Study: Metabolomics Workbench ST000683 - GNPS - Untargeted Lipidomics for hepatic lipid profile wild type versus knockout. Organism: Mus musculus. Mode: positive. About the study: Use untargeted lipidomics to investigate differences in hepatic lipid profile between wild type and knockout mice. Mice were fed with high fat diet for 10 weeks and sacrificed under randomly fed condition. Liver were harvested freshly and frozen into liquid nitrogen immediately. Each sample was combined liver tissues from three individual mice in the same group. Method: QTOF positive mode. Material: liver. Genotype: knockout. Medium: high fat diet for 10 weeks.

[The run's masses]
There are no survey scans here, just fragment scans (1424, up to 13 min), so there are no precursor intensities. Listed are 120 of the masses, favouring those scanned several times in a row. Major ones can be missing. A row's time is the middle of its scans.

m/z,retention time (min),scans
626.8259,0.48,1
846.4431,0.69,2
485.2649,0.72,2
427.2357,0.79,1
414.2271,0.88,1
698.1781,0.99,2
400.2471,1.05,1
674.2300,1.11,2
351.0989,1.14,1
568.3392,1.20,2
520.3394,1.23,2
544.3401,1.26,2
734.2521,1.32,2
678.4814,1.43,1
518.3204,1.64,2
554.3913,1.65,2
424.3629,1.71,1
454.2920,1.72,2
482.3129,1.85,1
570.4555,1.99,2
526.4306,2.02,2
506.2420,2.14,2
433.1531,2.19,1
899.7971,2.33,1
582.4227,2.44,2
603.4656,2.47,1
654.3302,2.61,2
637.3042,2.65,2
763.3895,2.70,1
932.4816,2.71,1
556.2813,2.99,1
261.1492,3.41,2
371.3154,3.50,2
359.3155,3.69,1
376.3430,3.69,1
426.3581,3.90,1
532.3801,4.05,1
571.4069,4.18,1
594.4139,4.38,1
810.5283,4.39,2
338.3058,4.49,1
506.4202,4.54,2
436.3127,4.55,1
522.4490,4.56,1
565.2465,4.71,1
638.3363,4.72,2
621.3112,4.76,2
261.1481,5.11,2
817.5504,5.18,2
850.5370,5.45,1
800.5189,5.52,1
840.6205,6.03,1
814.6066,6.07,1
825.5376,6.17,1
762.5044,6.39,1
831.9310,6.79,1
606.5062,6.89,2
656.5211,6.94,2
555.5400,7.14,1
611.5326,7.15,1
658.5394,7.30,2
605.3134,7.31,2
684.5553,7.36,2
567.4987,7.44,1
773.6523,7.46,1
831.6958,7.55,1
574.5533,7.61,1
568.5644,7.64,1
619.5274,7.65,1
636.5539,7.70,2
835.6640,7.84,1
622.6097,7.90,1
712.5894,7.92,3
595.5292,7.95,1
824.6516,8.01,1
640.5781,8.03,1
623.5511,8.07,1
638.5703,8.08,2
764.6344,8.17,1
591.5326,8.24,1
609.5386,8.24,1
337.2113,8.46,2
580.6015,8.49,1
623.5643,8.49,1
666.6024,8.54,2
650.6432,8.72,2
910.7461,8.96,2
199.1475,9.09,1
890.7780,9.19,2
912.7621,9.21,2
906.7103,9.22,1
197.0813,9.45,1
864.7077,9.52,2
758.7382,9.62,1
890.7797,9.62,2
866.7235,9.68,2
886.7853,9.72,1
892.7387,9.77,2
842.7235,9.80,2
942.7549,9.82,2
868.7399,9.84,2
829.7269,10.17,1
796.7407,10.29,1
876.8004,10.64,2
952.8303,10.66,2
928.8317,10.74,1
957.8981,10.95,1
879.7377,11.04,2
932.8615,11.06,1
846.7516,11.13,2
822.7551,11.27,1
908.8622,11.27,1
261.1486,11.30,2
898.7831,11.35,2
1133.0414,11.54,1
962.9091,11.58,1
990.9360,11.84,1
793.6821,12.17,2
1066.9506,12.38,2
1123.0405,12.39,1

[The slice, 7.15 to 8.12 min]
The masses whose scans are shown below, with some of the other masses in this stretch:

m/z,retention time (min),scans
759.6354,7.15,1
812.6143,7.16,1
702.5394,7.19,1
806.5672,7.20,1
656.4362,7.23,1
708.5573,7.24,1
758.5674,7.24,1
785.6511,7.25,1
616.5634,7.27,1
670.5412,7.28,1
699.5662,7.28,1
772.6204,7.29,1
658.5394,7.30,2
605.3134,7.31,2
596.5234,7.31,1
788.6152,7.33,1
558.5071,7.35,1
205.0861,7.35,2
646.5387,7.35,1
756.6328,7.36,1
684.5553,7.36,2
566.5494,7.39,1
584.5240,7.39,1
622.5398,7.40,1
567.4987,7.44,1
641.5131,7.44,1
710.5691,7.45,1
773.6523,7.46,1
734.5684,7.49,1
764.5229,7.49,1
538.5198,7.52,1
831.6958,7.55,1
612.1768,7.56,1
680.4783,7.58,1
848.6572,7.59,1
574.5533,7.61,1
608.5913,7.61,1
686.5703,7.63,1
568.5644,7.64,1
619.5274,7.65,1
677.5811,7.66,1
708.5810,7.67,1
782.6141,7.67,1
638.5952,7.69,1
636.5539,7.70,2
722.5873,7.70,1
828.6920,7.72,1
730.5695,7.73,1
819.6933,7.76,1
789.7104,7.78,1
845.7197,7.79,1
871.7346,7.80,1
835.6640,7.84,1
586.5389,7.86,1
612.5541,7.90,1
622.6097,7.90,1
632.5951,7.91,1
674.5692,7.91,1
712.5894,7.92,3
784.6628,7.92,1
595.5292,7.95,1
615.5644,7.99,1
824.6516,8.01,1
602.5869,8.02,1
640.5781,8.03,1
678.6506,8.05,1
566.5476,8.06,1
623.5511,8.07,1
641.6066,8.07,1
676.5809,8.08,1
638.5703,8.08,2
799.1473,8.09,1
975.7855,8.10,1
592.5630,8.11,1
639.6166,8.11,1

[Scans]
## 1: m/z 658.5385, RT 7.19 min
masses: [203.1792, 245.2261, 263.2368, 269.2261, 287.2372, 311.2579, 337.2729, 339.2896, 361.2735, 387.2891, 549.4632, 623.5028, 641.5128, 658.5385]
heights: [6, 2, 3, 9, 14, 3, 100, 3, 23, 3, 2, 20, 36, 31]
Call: DG 18:2_20:4, C41H68O5, [M+NH4]+; diacylglycerol by its class-specific fragments.
Fragment ions:
203.1792 C15H23+
269.2261 C20H29+
287.2372 C20H31O+
337.2729 C21H37O3+
361.2735 C23H37O3+
623.5028 C41H67O4+ (loss of H2O + NH3)
641.5128 C41H69O5+ (loss of NH3)
658.5385 C41H72NO5+ (precursor)

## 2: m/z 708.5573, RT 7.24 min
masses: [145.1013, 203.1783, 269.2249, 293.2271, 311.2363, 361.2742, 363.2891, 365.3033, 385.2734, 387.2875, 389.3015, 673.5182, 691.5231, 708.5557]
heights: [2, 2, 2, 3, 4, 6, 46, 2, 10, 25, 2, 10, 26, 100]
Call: Level 3: DG 42:9 | C45H70O5 | [M+NH4]+.
Fragment ions:
269.2249 C20H29+
293.2271 C22H29+
311.2363 C22H31O+
361.2742 C23H37O3+
363.2891 C23H39O3+
365.3033 C23H41O3+
385.2734 C25H37O3+
387.2875 C25H39O3+
673.5182 C45H69O4+ (loss of H2O + NH3)
708.5557 C45H74NO5+ (precursor)

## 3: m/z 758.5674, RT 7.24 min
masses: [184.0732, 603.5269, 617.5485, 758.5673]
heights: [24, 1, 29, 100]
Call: Ion formula probably C42H81NO8P+. A better scan would help confirm this.
Fragment ions:
184.0732 C5H15NO4P+
617.5485 C40H73O4+ (loss of C2H8NO4P)
758.5673 C42H81NO8P+ (precursor)

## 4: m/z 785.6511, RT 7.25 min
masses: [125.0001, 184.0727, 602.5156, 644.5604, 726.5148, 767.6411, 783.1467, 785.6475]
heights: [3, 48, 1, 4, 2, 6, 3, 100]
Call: Fragments are those of a sphingomyelin. Mass fits SM 40:2;O2, C45H89N2O6P, as [M+H]+.
Fragment ions:
125.0001 C2H6O4P+
184.0727 C5H15NO4P+
767.6411 C45H88N2O5P+ (loss of H2O)
785.6475 C45H90N2O6P+ (precursor)

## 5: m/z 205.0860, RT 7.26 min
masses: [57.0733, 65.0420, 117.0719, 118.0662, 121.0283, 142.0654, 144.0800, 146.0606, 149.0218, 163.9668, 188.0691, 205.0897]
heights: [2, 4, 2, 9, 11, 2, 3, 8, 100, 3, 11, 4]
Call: Ion formula C12H13O3+; adduct and structure open. A better scan would help confirm this. Much of the strong signal is not assigned to this ion.

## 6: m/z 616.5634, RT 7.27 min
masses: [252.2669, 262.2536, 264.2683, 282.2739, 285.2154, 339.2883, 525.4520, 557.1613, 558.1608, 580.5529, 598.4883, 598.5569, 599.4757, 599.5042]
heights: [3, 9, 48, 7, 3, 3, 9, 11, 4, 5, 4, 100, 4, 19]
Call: Ion C40H74NO3+, likely [M+H]+ of C40H73NO3; structure open.
Fragment ions:
262.2536 C18H32N+
264.2683 C18H34N+
598.5569 C40H72NO2+ (loss of H2O)

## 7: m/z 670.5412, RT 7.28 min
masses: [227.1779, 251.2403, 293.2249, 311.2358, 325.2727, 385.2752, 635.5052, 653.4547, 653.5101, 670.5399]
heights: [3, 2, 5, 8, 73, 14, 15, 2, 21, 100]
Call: [M+NH4]+ of DG 17:1_22:6, C42H68O5 (rule-based lipid annotation).
Fragment ions:
227.1779 C17H23+
293.2249 C22H29+
311.2358 C22H31O+
325.2727 C20H37O3+
385.2752 C25H37O3+
635.5052 C42H67O4+ (loss of H2O + NH3)
653.5101 C42H69O5+ (loss of NH3)
670.5399 C42H72NO5+ (precursor)

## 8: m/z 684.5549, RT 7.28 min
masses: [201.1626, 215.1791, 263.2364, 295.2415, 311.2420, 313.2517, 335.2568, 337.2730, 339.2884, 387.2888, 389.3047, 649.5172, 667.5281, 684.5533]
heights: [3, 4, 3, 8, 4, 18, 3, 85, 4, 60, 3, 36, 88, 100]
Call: diacylglycerol; DG 18:2_22:5; C43H70O5; [M+NH4]+.
Fragment ions:
295.2415 C22H31+
313.2517 C22H33O+
337.2730 C21H37O3+
339.2884 C21H39O3+
387.2888 C25H39O3+
649.5172 C43H69O4+ (loss of H2O + NH3)
667.5281 C43H71O5+ (loss of NH3)
684.5533 C43H74NO5+ (precursor)

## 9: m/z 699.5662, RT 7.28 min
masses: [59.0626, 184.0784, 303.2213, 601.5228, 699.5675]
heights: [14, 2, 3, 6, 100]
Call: Ion formula probably C43H75N2O5+. This ion alone may not settle the call.

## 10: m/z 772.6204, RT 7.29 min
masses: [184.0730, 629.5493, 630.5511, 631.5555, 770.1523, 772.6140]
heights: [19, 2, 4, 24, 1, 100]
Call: [M+H]+ of PC O-36:2, C44H86NO7P (rule-based lipid annotation).
Fragment ions:
184.0730 C5H15NO4P+
629.5493 C41H73O4+
772.6140 C44H87NO7P+ (precursor)

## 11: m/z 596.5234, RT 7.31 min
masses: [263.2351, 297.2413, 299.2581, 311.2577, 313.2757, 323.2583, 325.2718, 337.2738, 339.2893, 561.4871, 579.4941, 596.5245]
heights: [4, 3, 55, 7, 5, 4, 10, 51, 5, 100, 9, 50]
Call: Level 3: DG 15:0_18:2 | C36H66O5 | [M+NH4]+.
Fragment ions:
299.2581 C18H35O3+
311.2577 C19H35O3+
313.2757 C19H37O3+
323.2583 C20H35O3+
325.2718 C20H37O3+
337.2738 C21H37O3+
339.2893 C21H39O3+
561.4871 C36H65O4+ (loss of H2O + NH3)
579.4941 C36H67O5+ (loss of NH3)
596.5245 C36H70NO5+ (precursor)

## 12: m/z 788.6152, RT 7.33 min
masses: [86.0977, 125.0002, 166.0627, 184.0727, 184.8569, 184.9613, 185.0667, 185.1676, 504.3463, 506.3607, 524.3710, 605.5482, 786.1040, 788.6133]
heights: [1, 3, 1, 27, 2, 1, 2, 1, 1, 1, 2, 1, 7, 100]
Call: Lipid: PC 36:1 (C44H86NO8P, [M+H]+).
Fragment ions:
86.0977 C5H12N+
125.0002 C2H6O4P+
184.0727 C5H15NO4P+
524.3710 C26H55NO7P+
788.6133 C44H87NO8P+ (precursor)

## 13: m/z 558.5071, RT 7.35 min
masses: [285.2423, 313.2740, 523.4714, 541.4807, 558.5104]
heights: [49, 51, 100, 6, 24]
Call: The fragments point to diacylglycerol: DG 14:0_16:0, C33H64O5, [M+NH4]+.
Fragment ions:
285.2423 C17H33O3+
313.2740 C19H37O3+
523.4714 C33H63O4+ (loss of H2O + NH3)
541.4807 C33H65O5+ (loss of NH3)
558.5104 C33H68NO5+ (precursor)

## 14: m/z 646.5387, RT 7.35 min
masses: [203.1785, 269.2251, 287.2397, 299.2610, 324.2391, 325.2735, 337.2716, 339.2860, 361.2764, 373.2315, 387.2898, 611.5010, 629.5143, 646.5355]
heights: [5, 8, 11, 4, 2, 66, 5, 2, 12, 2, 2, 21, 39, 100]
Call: The fragments point to diacylglycerol: DG 17:1_20:4, C40H68O5, [M+NH4]+.
Fragment ions:
203.1785 C15H23+
269.2251 C20H29+
325.2735 C20H37O3+
337.2716 C21H37O3+
361.2764 C23H37O3+
611.5010 C40H67O4+ (loss of H2O + NH3)
629.5143 C40H69O5+ (loss of NH3)
646.5355 C40H72NO5+ (precursor)

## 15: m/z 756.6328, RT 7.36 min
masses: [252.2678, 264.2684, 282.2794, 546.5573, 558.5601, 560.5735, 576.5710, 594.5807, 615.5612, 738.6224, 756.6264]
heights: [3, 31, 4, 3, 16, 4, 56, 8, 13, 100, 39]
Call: Fragments are those of a hexosylceramide. Mass fits HexCer 18:1;O2/20:0, C44H85NO8, as [M+H]+.
Fragment ions:
264.2684 C18H34N+
282.2794 C18H36NO+
558.5601 C38H72NO+ (loss of C6H14O7)
576.5710 C38H74NO2+ (loss of C6H12O6)
594.5807 C38H76NO3+ (loss of C6H10O5)
738.6224 C44H84NO7+ (loss of H2O)
756.6264 C44H86NO8+ (precursor)

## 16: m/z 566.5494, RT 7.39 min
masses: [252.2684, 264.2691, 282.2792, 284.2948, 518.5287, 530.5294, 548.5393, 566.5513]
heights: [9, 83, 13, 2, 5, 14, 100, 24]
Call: The fragments point to ceramide: Cer 18:1;O2/18:0, C36H71NO3, [M+H]+. Double-bond positions are not determined.
Fragment ions:
252.2684 C17H34N+
264.2691 C18H34N+
282.2792 C18H36NO+
518.5287 C35H68NO+ (loss of CH4O2)
530.5294 C36H68NO+ (loss of 2 H2O)
548.5393 C36H70NO2+ (loss of H2O)
566.5513 C36H72NO3+ (precursor)

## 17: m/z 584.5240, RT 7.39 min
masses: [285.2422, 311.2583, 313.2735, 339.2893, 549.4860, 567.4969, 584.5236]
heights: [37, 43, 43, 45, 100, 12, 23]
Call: diacylglycerol; DG 32:1; C35H66O5; [M+NH4]+. Only the total of carbons and double bonds is known.
Fragment ions:
285.2422 C17H33O3+
311.2583 C19H35O3+
313.2735 C19H37O3+
339.2893 C21H39O3+
549.4860 C35H65O4+ (loss of H2O + NH3)
567.4969 C35H67O5+ (loss of NH3)
584.5236 C35H70NO5+ (precursor)

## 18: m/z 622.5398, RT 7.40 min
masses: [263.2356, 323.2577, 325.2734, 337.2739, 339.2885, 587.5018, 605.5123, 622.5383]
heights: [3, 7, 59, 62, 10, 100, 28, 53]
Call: [M+NH4]+ of DG 17:1_18:2, C38H68O5 (rule-based lipid annotation).
Fragment ions:
323.2577 C20H35O3+
325.2734 C20H37O3+
337.2739 C21H37O3+
339.2885 C21H39O3+
587.5018 C38H67O4+ (loss of H2O + NH3)
605.5123 C38H69O5+ (loss of NH3)
622.5383 C38H72NO5+ (precursor)

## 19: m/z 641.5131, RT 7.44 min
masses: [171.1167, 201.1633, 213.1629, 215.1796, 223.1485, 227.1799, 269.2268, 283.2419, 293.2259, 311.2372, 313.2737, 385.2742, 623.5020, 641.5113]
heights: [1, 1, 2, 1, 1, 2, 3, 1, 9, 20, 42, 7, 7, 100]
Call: Ion formula C41H69O5+; adduct and structure open.
Fragment ions:
227.1799 C17H23+
269.2268 C20H29+
293.2259 C22H29+
311.2372 C22H31O+
313.2737 C19H37O3+
385.2742 C25H37O3+
623.5020 C41H67O4+ (loss of H2O)
641.5113 C41H69O5+ (precursor)

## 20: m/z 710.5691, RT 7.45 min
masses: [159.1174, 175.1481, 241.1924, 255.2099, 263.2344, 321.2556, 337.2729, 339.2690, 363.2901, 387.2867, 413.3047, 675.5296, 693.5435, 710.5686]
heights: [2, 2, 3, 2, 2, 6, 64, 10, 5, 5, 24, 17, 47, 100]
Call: The fragments point to diacylglycerol: DG 18:2_24:6, C45H72O5, [M+NH4]+.
Fragment ions:
321.2556 C24H33+
337.2729 C21H37O3+
339.2690 C24H35O+
363.2901 C23H39O3+
387.2867 C25H39O3+
413.3047 C27H41O3+
693.5435 C45H73O5+ (loss of NH3)
710.5686 C45H76NO5+ (precursor)

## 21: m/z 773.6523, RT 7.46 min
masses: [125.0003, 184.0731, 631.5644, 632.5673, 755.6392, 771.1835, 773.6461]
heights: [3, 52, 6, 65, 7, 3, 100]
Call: Lipid: SM 39:1;O2 (C44H89N2O6P, [M+H]+).
Fragment ions:
125.0003 C2H6O4P+
184.0731 C5H15NO4P+
755.6392 C44H88N2O5P+ (loss of H2O)
773.6461 C44H90N2O6P+ (precursor)

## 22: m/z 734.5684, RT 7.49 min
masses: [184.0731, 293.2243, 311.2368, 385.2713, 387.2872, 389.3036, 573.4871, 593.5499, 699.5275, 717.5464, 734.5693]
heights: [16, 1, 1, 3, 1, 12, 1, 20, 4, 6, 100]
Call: Ion formula C40H81NO8P+; adduct and structure open.
Fragment ions:
184.0731 C5H15NO4P+
387.2872 C25H39O3+
389.3036 C25H41O3+
593.5499 C38H73O4+ (loss of C2H8NO4P)
699.5275 C40H76O7P+ (loss of H2O + NH3)
717.5464 C40H78O8P+ (loss of NH3)
734.5693 C40H81NO8P+ (precursor)

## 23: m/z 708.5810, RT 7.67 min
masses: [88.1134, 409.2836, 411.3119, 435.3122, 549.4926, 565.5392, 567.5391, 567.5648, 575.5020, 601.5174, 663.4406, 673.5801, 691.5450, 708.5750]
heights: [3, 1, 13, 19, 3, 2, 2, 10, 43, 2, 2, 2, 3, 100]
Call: Ion C42H78NO7+, likely [M+NH4]+ of C42H74O7; structure open. Class: Glycerolipids.
Fragment ions:
411.3119 C24H43O5+
435.3122 C26H43O5+
575.5020 C37H67O4+ (loss of C5H11NO3)
708.5750 C42H78NO7+ (precursor)

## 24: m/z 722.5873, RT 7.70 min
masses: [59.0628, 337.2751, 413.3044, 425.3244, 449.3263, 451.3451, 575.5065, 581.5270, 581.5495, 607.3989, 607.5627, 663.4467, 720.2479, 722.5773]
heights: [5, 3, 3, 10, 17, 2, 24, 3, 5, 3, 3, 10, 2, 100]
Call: Ion formula probably C43H80NO7+. A better scan would help confirm this.
Fragment ions:
337.2751 C21H37O3+
425.3244 C25H45O5+
449.3263 C27H45O5+
451.3451 C27H47O5+
581.5270 C40H69O2+
581.5495 C37H73O4+ (loss of C6H7NO3)
607.5627 C39H75O4+ (loss of C4H5NO3)

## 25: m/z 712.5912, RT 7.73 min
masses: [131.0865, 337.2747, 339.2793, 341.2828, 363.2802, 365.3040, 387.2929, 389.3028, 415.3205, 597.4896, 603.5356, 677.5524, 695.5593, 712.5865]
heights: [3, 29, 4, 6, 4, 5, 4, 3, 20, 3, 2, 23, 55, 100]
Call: Ion formula probably C45H78NO5+.
Fragment ions:
131.0865 C10H11+
337.2747 C21H37O3+
341.2828 C24H37O+
365.3040 C23H41O3+
389.3028 C25H41O3+
415.3205 C27H43O3+
597.4896 C39H65O4+ (loss of C6H13NO)
677.5524 C45H73O4+ (loss of H2O + NH3)
695.5593 C45H75O5+ (loss of NH3)
712.5865 C45H78NO5+ (precursor)

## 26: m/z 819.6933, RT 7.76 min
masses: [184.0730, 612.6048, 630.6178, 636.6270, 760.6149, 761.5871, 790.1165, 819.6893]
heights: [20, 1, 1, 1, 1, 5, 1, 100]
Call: Ion formula probably C46H96N2O7P+.
Fragment ions:
184.0730 C5H15NO4P+
636.6270 C41H82NO3+ (loss of C5H14NO4P)
819.6893 C46H96N2O7P+ (precursor)

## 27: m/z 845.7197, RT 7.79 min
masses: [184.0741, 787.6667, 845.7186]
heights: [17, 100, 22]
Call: Ion formula probably C48H97N2O9+. This ion alone may not settle the call.
Fragment ions:
787.6667 C46H91O9+ (loss of C2H6N2)
845.7186 C48H97N2O9+ (precursor)

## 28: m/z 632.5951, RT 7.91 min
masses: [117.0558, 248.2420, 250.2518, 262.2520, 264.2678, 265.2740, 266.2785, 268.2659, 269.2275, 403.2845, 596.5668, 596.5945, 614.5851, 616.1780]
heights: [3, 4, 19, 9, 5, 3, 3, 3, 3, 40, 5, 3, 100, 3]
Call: Ion C41H78NO3+, likely [M+H]+ of C41H77NO3; structure open. Class: Sphingolipids.
Fragment ions:
250.2518 C17H32N+
262.2520 C18H32N+
264.2678 C18H34N+
614.5851 C41H76NO2+ (loss of H2O)

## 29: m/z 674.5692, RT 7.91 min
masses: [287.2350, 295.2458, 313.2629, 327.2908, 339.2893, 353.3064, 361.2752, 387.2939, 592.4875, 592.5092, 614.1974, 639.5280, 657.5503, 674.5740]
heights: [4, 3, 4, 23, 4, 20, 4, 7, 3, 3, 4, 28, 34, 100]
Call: Ion formula probably C42H76NO5+.
Fragment ions:
287.2350 C20H31O+
327.2908 C20H39O3+
339.2893 C21H39O3+
353.3064 C22H41O3+
361.2752 C23H37O3+
592.4875 C40H64O3+•
592.5092 C40H66NO2+
657.5503 C42H73O5+ (loss of NH3)
674.5740 C42H76NO5+ (precursor)

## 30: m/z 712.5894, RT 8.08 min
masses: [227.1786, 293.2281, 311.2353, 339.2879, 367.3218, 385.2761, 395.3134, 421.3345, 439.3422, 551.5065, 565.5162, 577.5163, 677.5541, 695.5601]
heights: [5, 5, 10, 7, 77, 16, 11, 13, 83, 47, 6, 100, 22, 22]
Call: Ion formula probably C45H78NO5+. A better scan would help confirm this.
Fragment ions:
227.1786 C17H23+
293.2281 C22H29+
311.2353 C22H31O+
339.2879 C21H39O3+
367.3218 C23H43O3+
395.3134 C24H43O4+
439.3422 C26H47O5+
565.5162 C36H69O4+ (loss of C9H9NO)
577.5163 C37H69O4+ (loss of C8H9NO)
677.5541 C45H73O4+ (loss of H2O + NH3)
695.5601 C45H75O5+ (loss of NH3)

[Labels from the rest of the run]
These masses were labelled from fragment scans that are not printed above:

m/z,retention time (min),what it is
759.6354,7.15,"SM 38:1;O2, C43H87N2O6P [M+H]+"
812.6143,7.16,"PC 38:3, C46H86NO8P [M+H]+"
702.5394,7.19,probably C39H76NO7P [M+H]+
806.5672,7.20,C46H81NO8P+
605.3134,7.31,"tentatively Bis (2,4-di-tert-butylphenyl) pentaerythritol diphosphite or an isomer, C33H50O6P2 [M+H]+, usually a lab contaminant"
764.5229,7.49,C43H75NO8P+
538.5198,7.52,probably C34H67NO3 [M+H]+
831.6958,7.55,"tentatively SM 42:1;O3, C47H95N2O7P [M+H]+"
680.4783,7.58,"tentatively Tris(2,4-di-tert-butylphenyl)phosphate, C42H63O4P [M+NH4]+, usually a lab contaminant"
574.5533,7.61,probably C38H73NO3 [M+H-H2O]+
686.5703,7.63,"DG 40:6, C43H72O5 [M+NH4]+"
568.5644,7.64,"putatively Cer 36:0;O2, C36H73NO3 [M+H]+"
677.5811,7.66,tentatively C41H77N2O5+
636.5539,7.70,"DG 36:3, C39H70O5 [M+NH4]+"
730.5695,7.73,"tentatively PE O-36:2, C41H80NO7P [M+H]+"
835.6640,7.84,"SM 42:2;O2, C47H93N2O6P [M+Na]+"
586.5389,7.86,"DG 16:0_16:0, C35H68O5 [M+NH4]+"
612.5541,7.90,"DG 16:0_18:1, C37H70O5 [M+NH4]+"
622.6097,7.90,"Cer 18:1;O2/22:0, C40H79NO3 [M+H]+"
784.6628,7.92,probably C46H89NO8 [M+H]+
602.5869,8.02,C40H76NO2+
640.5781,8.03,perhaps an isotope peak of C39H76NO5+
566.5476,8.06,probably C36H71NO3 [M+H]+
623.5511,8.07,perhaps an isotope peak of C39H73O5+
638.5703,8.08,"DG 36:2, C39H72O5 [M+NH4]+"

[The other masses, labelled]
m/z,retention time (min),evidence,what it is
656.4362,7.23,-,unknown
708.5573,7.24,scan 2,"DG 42:9, C45H70O5 [M+NH4]+"
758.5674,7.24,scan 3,tentatively C42H81NO8P+
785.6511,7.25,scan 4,"SM 40:2;O2, C45H89N2O6P [M+H]+"
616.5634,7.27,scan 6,probably C40H73NO3 [M+H]+
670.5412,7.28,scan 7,"DG 17:1_22:6, C42H68O5 [M+NH4]+"
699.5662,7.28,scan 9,tentatively C43H75N2O5+
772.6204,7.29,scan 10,"PC O-36:2, C44H86NO7P [M+H]+"
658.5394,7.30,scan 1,"DG 18:2_20:4, C41H68O5 [M+NH4]+"
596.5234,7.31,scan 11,"DG 15:0_18:2, C36H66O5 [M+NH4]+"
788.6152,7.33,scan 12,"PC 36:1, C44H86NO8P [M+H]+"
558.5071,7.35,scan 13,"DG 14:0_16:0, C33H64O5 [M+NH4]+"
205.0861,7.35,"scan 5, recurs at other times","probably C12H13O3+ (the spectrum may be mixed) (perhaps background, or a peak's tail)"
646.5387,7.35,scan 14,"DG 17:1_20:4, C40H68O5 [M+NH4]+"
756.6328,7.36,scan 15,"HexCer 18:1;O2/20:0, C44H85NO8 [M+H]+"
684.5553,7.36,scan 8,"DG 18:2_22:5, C43H70O5 [M+NH4]+"
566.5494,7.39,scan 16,"Cer 18:1;O2/18:0, C36H71NO3 [M+H]+"
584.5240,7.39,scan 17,"DG 32:1, C35H66O5 [M+NH4]+"
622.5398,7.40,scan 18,"DG 17:1_18:2, C38H68O5 [M+NH4]+"
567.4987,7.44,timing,probably [M+H]+ of the molecule that gives 584.5240 (DG 32:1)
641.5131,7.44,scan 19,C41H69O5+
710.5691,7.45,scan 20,"DG 18:2_24:6, C45H72O5 [M+NH4]+"
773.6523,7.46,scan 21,"SM 39:1;O2, C44H89N2O6P [M+H]+"
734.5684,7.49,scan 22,C40H81NO8P+
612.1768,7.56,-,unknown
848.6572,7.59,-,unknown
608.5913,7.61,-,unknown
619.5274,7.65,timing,probably [M+H]+ of the molecule that gives 636.5539 (DG 36:3)
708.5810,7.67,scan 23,probably C42H74O7 [M+NH4]+
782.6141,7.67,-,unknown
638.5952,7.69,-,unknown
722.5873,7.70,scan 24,tentatively C43H80NO7+
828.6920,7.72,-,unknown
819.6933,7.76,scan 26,tentatively C46H96N2O7P+
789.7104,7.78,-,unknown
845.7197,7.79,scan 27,tentatively C48H97N2O9+
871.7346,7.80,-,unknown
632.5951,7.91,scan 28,probably C41H77NO3 [M+H]+
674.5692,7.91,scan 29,tentatively C42H76NO5+
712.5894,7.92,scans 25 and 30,tentatively C45H78NO5+
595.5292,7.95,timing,probably [M+H]+ of the molecule that gives 612.5541 (DG 16:0_18:1)
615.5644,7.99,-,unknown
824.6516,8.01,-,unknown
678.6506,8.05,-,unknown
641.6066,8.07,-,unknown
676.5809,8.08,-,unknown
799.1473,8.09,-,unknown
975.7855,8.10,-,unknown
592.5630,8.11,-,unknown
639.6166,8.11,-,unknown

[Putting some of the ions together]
- At 7.39 min, 2 masses probably come from one molecule, DG 32:1 (C35H66O5): 584.5240 [M+NH4]+ and 567.4987 [M+H]+.
- At 7.70 min, 2 masses probably come from one molecule, DG 36:3 (C39H70O5): 636.5539 [M+NH4]+ and 619.5274 [M+H]+.
- At 7.90 min, 2 masses probably come from one molecule, DG 16:0_18:1 (C37H70O5): 612.5541 [M+NH4]+ and 595.5292 [M+H]+.